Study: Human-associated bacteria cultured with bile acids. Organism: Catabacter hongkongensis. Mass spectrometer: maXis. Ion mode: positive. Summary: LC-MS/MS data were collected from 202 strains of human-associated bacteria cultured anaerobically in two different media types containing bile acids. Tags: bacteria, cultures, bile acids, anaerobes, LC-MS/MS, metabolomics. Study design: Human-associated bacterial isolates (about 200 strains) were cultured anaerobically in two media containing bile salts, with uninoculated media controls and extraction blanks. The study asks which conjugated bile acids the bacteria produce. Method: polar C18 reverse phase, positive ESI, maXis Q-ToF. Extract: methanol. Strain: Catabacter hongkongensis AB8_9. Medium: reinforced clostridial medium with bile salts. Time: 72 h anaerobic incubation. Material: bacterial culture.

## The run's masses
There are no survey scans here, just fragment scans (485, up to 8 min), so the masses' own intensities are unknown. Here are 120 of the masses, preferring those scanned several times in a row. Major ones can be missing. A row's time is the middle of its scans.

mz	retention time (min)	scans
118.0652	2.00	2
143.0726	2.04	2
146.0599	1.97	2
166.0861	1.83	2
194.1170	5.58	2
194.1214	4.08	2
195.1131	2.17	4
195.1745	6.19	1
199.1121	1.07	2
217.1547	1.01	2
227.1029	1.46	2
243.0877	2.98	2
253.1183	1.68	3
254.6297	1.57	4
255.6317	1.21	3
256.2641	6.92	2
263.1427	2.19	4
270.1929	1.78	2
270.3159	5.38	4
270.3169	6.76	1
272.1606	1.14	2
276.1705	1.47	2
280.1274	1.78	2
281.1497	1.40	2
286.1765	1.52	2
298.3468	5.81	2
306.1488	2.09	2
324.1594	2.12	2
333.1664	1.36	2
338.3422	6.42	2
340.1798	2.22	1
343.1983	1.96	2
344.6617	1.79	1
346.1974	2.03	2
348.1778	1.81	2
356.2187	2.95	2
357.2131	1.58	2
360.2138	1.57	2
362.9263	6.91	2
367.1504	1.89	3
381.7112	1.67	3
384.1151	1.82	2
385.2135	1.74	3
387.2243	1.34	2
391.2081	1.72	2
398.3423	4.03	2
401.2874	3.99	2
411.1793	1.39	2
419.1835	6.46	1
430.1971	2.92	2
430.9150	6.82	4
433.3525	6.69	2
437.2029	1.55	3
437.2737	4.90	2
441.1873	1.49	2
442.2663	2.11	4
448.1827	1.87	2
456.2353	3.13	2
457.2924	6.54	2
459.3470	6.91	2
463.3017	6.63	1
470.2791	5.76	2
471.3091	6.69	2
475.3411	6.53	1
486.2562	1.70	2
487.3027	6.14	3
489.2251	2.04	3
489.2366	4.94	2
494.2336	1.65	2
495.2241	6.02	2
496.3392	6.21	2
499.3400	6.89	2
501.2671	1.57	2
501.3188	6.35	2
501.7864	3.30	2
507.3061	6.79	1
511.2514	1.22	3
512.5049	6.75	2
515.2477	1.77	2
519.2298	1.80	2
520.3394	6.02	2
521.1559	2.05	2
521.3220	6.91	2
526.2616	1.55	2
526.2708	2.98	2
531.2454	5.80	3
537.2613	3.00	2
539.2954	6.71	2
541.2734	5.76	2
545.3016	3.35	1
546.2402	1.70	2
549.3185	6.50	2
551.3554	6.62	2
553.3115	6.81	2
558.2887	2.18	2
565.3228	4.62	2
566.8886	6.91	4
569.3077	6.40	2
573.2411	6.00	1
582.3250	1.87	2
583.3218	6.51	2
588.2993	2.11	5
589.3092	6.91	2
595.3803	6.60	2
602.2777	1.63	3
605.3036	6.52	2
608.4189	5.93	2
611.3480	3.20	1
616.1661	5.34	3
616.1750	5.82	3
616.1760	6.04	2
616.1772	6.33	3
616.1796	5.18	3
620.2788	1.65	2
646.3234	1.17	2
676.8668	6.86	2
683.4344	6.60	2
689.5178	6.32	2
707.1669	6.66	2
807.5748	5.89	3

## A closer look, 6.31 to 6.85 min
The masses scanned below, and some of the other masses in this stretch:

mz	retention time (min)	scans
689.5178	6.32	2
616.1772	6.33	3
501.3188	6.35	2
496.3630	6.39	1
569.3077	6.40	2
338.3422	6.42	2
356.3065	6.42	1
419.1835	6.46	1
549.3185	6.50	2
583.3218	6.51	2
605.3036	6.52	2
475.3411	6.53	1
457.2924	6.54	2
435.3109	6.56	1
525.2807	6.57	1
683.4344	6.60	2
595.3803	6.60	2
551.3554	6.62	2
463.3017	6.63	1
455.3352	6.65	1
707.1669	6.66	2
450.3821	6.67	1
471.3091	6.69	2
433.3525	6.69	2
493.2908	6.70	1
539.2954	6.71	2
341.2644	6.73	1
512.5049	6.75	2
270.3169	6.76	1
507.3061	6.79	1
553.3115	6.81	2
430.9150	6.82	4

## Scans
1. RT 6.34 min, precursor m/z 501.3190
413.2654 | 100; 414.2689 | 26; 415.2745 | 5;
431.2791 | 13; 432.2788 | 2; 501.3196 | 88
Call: Likely formula C28H46O6 ([M+Na]+, ion C28H46NaO6+).
Structure candidates for C28H46O6 [M+Na]+, most likely first:
- CCCC(=O)OC1CCC2(C)C(C1)CC(O)C1C2CC(O)C2(C)C(C(C)CCC(=O)O)CCC12 (in silico) (7%)
- CC(CCC(=O)OCC=CCO)C1CCC2C3C(O)CC4CC(O)CCC4(C)C3CC(O)C12C (6%)
- other (87%)
Annotated peaks:
- m/z 413.2654 C24H38NaO4+ loss of C4H8O2
- m/z 501.3196 precursor

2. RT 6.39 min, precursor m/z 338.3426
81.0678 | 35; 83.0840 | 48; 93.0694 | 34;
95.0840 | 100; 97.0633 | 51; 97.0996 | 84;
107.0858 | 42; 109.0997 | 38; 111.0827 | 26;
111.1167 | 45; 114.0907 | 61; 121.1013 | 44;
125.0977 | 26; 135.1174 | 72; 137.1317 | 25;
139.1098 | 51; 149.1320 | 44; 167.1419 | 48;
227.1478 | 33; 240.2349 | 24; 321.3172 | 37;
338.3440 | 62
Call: Ion formula C22H44NO+; adduct and structure open. This scan alone may not settle the call. Some main peaks are unassigned, so the spectrum may be mixed.

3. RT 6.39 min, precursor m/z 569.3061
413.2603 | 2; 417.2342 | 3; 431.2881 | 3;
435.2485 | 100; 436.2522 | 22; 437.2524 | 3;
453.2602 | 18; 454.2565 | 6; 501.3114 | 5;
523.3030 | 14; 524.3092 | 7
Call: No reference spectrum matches. Ranked ion formulas (unconfirmed): C28H45N2O10+ 0.40.

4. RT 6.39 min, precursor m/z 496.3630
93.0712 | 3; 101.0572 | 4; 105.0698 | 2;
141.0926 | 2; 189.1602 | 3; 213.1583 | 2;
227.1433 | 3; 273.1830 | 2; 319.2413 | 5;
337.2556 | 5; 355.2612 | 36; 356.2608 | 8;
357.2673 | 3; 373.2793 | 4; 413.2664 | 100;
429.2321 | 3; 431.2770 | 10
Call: Comes out with scan 1, and together they fit one molecule, C28H46O6, as [M+Na]+ there and [M+NH4]+ here. So this ion is probably C28H50NO6+.

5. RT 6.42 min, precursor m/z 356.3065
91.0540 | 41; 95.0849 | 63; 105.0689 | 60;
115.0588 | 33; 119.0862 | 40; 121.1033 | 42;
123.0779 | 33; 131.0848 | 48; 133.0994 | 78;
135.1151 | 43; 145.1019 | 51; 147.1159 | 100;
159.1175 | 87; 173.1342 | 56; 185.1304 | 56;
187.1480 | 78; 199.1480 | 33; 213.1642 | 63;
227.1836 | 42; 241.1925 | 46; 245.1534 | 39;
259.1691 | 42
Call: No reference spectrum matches. Formula: undetermined. Low-mass fragments fit 159.1175 C12H15+, 147.1159 C11H15+, 145.1019 C11H13+, 131.0848 C10H11+, 119.0862 C9H11+, 95.0849 C7H11+, 91.0540 C7H7+. Commonly read as 91.0540 (benzyl or tropylium), though other structures fit.

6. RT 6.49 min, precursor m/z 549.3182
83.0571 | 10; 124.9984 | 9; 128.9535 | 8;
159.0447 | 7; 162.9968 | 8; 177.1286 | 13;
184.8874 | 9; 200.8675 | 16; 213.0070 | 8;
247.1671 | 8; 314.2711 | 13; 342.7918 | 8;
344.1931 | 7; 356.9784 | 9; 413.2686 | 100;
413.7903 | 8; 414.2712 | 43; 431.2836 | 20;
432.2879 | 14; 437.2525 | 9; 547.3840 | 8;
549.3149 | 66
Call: Best ion formula, uncertain: C32H46NaO6+. This scan alone may not settle the call.

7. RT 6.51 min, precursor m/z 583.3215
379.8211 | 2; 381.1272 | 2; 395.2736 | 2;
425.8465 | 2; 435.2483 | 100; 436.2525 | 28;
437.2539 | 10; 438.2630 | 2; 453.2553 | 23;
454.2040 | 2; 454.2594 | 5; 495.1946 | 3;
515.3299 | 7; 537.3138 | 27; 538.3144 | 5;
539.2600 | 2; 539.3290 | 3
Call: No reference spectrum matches. Ranked ion formulas (unconfirmed): C29H47N2O10+ 0.36. Mass differences fit CH2O2 to 537.3138.

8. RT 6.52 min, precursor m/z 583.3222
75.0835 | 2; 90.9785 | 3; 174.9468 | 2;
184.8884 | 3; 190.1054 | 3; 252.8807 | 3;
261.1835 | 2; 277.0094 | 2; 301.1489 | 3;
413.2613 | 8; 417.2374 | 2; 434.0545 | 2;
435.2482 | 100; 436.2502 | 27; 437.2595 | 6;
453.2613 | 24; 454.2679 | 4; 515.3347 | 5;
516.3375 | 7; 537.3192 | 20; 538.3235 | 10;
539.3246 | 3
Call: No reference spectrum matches. Ranked ion formulas (unconfirmed): C29H47N2O10+ 0.46.

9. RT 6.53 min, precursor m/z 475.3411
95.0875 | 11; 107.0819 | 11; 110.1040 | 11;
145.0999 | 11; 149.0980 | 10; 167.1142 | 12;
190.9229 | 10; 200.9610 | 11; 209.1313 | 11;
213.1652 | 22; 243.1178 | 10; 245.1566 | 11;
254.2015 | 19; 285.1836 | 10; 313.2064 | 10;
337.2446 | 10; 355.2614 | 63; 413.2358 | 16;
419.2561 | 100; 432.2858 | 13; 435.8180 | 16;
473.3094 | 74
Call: Best ion formula, uncertain: C29H47O5+. Some main peaks are unassigned, so the spectrum may be mixed.

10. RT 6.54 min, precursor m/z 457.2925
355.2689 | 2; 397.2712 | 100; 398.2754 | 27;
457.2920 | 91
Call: Best ion formula, uncertain: C26H42NaO5+.
Structure candidates for C26H42O5 [M+Na]+, most likely first:
- CC(=O)OC1CCC2(C)C3CCC4(C)C(CCC4(O)C(C)OC(C)=O)C3CCC2(C)C1 (16%)
- CC(=O)OC1CC2CC(O)CCC2(C)C2CCC3(C)C(C(C)CCC(=O)O)CCC3C12 (6%)
- CC(=O)OC1CC2C3(C)CCC(OC(C)=O)C(C)(C)C3CCC2(C)C2(C)CCC(O)C12 (4%)
- CC(=O)OC1CC2C(CCC3CC(O)CCC32C)C2CCC(C(C)CCC(=O)O)C12C (3%)
- other (71%)
Annotated peaks:
- m/z 397.2712 C24H38NaO3+ loss of C2H4O2
- m/z 457.2920 precursor

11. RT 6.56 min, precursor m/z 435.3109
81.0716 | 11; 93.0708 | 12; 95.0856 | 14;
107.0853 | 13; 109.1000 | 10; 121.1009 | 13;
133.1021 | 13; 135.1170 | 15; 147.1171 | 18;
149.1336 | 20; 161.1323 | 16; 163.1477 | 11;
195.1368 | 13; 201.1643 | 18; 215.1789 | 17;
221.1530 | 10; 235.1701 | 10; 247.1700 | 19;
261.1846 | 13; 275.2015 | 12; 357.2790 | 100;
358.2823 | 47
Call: [M+H]+ of C26H42O5; a weak lead is CC(=O)OC1CCC2(C)C(CCC3C2CC(O)C2(C)C(C(C)CCC(=O)O)CCC32)C1 or something close to it.
Structure candidates for C26H42O5 [M+H]+, most likely first:
- CC(=O)OC1CCC2(C)C(CCC3C2CC(O)C2(C)C(C(C)CCC(=O)O)CCC32)C1 (9%)
- CC(=O)OC1CC2CC(O)CCC2(C)C2CCC3(C)C(C(C)CCC(=O)O)CCC3C12 (5%)
- other (86%)
Annotated peaks:
- m/z 93.0708 C7H9+
- m/z 95.0856 C7H11+
- m/z 107.0853 C8H11+
- m/z 121.1009 C9H13+
- m/z 133.1021 C10H13+
- m/z 135.1170 C10H15+
- m/z 147.1171 C11H15+
- m/z 161.1323 C12H17+
- m/z 163.1477 C12H19+
- m/z 195.1368 C12H19O2+
- m/z 201.1643 C15H21+
- m/z 215.1789 C16H23+
- m/z 221.1530 C14H21O2+
- m/z 235.1701 C15H23O2+
- m/z 247.1700 C16H23O2+
- m/z 261.1846 C17H25O2+
- m/z 275.2015 C18H27O2+
- m/z 357.2790 C24H37O2+ loss of C2H6O3

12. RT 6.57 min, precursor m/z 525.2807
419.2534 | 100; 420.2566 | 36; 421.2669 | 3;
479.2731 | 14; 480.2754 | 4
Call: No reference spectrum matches. Ranked ion formulas (unconfirmed): C26H41N2O9+ 0.68. The first would be C26H40N2O9 as [M+H]+. If C26H41N2O9+: fragment formulas: 479.2731 C25H39N2O7+, 419.2534 C23H35N2O5+. Mass differences fit CH2O2 to 479.2731.

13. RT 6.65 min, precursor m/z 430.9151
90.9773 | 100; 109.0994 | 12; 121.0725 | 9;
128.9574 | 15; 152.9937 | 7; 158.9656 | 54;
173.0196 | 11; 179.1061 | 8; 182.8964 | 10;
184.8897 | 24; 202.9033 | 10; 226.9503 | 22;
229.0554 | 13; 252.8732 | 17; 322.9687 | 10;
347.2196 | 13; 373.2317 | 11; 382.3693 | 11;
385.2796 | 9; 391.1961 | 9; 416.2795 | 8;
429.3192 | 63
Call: Likely salt cluster ion.

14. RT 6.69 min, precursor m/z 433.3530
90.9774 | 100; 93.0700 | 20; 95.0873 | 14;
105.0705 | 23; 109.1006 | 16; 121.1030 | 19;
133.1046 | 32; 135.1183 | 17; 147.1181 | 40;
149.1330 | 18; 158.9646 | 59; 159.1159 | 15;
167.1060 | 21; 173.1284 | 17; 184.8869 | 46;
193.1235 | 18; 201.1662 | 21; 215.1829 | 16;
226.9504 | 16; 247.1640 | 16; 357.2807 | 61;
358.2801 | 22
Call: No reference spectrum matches. Formula: undetermined. Low-mass fragments fit 159.1159 C12H15+, 149.1330 C11H17+, 109.1006 C8H13+, 105.0705 C8H9+, 93.0700 C7H9+.

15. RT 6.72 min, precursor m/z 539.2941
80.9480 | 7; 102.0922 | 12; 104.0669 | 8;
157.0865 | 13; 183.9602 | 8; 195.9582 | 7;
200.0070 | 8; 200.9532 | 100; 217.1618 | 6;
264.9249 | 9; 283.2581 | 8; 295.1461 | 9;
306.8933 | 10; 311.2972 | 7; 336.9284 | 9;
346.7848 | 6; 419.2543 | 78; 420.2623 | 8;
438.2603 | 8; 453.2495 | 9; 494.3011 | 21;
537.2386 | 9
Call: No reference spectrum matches. Formula: undetermined. Low-mass fragments fit 157.0865 C8H13O3+, 102.0922 C5H12NO+.

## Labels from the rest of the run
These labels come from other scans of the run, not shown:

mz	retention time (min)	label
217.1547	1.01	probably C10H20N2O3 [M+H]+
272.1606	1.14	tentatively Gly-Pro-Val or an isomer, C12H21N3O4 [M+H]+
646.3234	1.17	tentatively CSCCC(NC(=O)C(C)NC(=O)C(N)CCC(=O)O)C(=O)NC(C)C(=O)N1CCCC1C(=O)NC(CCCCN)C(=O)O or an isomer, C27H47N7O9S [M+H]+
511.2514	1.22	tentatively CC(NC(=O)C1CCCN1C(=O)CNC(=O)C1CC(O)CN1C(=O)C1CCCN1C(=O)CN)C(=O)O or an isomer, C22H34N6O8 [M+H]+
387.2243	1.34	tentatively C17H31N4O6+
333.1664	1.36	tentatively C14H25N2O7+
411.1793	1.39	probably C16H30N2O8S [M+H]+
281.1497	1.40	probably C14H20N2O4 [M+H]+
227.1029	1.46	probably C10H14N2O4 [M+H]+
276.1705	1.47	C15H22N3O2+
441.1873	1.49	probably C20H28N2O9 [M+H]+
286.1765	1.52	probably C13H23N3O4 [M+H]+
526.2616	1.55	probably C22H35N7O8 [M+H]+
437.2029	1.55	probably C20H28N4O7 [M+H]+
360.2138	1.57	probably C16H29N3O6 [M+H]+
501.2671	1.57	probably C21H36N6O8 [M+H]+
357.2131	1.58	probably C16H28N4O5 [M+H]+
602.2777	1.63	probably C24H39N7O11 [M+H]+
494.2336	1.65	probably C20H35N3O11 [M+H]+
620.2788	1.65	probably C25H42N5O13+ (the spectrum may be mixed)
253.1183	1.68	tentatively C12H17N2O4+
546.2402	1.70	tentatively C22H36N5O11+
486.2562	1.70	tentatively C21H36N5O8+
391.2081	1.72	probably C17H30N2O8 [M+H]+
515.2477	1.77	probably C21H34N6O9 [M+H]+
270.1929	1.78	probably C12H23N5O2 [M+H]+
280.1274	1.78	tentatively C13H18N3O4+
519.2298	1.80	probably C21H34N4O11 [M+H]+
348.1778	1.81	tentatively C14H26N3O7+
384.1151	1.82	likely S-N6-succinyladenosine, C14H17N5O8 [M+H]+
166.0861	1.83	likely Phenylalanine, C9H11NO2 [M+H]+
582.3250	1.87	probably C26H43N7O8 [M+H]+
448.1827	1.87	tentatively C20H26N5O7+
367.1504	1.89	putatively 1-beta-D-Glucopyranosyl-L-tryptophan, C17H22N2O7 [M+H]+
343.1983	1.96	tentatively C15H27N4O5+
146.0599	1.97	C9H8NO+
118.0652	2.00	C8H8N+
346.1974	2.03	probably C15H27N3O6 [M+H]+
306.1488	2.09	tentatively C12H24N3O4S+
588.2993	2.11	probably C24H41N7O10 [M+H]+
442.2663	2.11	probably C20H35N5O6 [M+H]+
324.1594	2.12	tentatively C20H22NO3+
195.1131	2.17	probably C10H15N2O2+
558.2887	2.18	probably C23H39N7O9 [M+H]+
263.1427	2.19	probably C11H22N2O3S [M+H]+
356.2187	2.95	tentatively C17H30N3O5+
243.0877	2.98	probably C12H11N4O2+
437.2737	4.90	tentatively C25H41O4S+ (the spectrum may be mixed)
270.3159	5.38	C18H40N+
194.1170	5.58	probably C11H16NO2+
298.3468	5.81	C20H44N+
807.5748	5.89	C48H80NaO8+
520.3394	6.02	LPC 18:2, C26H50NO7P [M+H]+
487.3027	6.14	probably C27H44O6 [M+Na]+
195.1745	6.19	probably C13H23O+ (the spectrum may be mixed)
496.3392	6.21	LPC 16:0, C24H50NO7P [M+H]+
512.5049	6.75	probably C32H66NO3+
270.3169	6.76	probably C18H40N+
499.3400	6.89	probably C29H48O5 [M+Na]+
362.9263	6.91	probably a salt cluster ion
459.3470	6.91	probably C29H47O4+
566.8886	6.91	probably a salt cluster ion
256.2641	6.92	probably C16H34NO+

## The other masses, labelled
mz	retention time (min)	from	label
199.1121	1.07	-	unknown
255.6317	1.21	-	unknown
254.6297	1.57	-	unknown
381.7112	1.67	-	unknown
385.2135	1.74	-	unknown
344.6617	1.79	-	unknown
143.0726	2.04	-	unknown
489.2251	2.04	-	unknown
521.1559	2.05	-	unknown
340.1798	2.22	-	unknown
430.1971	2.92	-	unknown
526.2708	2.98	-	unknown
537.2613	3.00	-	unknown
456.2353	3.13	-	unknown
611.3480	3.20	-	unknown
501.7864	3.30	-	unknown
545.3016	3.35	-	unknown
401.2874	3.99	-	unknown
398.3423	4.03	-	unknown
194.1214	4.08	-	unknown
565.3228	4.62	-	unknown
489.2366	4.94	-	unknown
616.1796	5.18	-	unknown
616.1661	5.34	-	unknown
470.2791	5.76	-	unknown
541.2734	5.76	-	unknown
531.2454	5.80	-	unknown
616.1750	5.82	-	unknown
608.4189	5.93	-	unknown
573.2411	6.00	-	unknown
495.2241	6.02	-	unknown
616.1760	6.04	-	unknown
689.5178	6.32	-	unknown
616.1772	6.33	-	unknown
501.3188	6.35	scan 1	probably C28H46O6 [M+Na]+
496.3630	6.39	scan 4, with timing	probably [M+NH4]+ of the molecule that gives 501.3188 (C28H46O6)
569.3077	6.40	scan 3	unknown
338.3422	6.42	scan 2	probably C22H44NO+ (the spectrum may be mixed)
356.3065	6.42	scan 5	unknown
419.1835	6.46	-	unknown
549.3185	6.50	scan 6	tentatively C32H46NaO6+
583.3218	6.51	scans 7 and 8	unknown
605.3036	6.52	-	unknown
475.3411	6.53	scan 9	tentatively C29H47O5+ (the spectrum may be mixed)
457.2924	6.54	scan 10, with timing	probably [M+Na]+ of the molecule that gives 435.3109 (C26H42O5)
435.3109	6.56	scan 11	tentatively CC(=O)OC1CCC2(C)C(CCC3C2CC(O)C2(C)C(C(C)CCC(=O)O)CCC32)C1 or an isomer, C26H42O5 [M+H]+
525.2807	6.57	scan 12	unknown
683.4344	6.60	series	probably an ethoxylated polymer, in a series with steps of C2H4O
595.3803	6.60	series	probably an ethoxylated polymer, in a series with steps of C2H4O
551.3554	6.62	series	probably an ethoxylated polymer, in a series with steps of C2H4O
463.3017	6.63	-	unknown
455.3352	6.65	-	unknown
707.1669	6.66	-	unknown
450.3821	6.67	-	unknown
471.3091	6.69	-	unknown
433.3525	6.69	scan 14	unknown
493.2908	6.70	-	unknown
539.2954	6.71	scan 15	unknown
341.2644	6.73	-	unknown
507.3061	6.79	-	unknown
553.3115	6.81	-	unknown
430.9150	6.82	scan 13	probably a salt cluster ion
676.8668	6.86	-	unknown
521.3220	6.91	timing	probably [M+2Na-H]+ of the molecule that gives 499.3400 (C29H48O5)
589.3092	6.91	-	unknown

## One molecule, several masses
- At 6.35 min, 2 masses probably come from one molecule, C28H46O6: 501.3188 [M+Na]+ and 496.3630 [M+NH4]+.
- At 6.56 min, 2 masses probably come from one molecule, tentatively CC(=O)OC1CCC2(C)C(CCC3C2CC(O)C2(C)C(C(C)CCC(=O)O)CCC32)C1 or an isomer (C26H42O5): 435.3109 [M+H]+ and 457.2924 [M+Na]+.
- At 6.89 min, 2 masses probably come from one molecule, C29H48O5: 499.3400 [M+Na]+ and 521.3220 [M+2Na-H]+.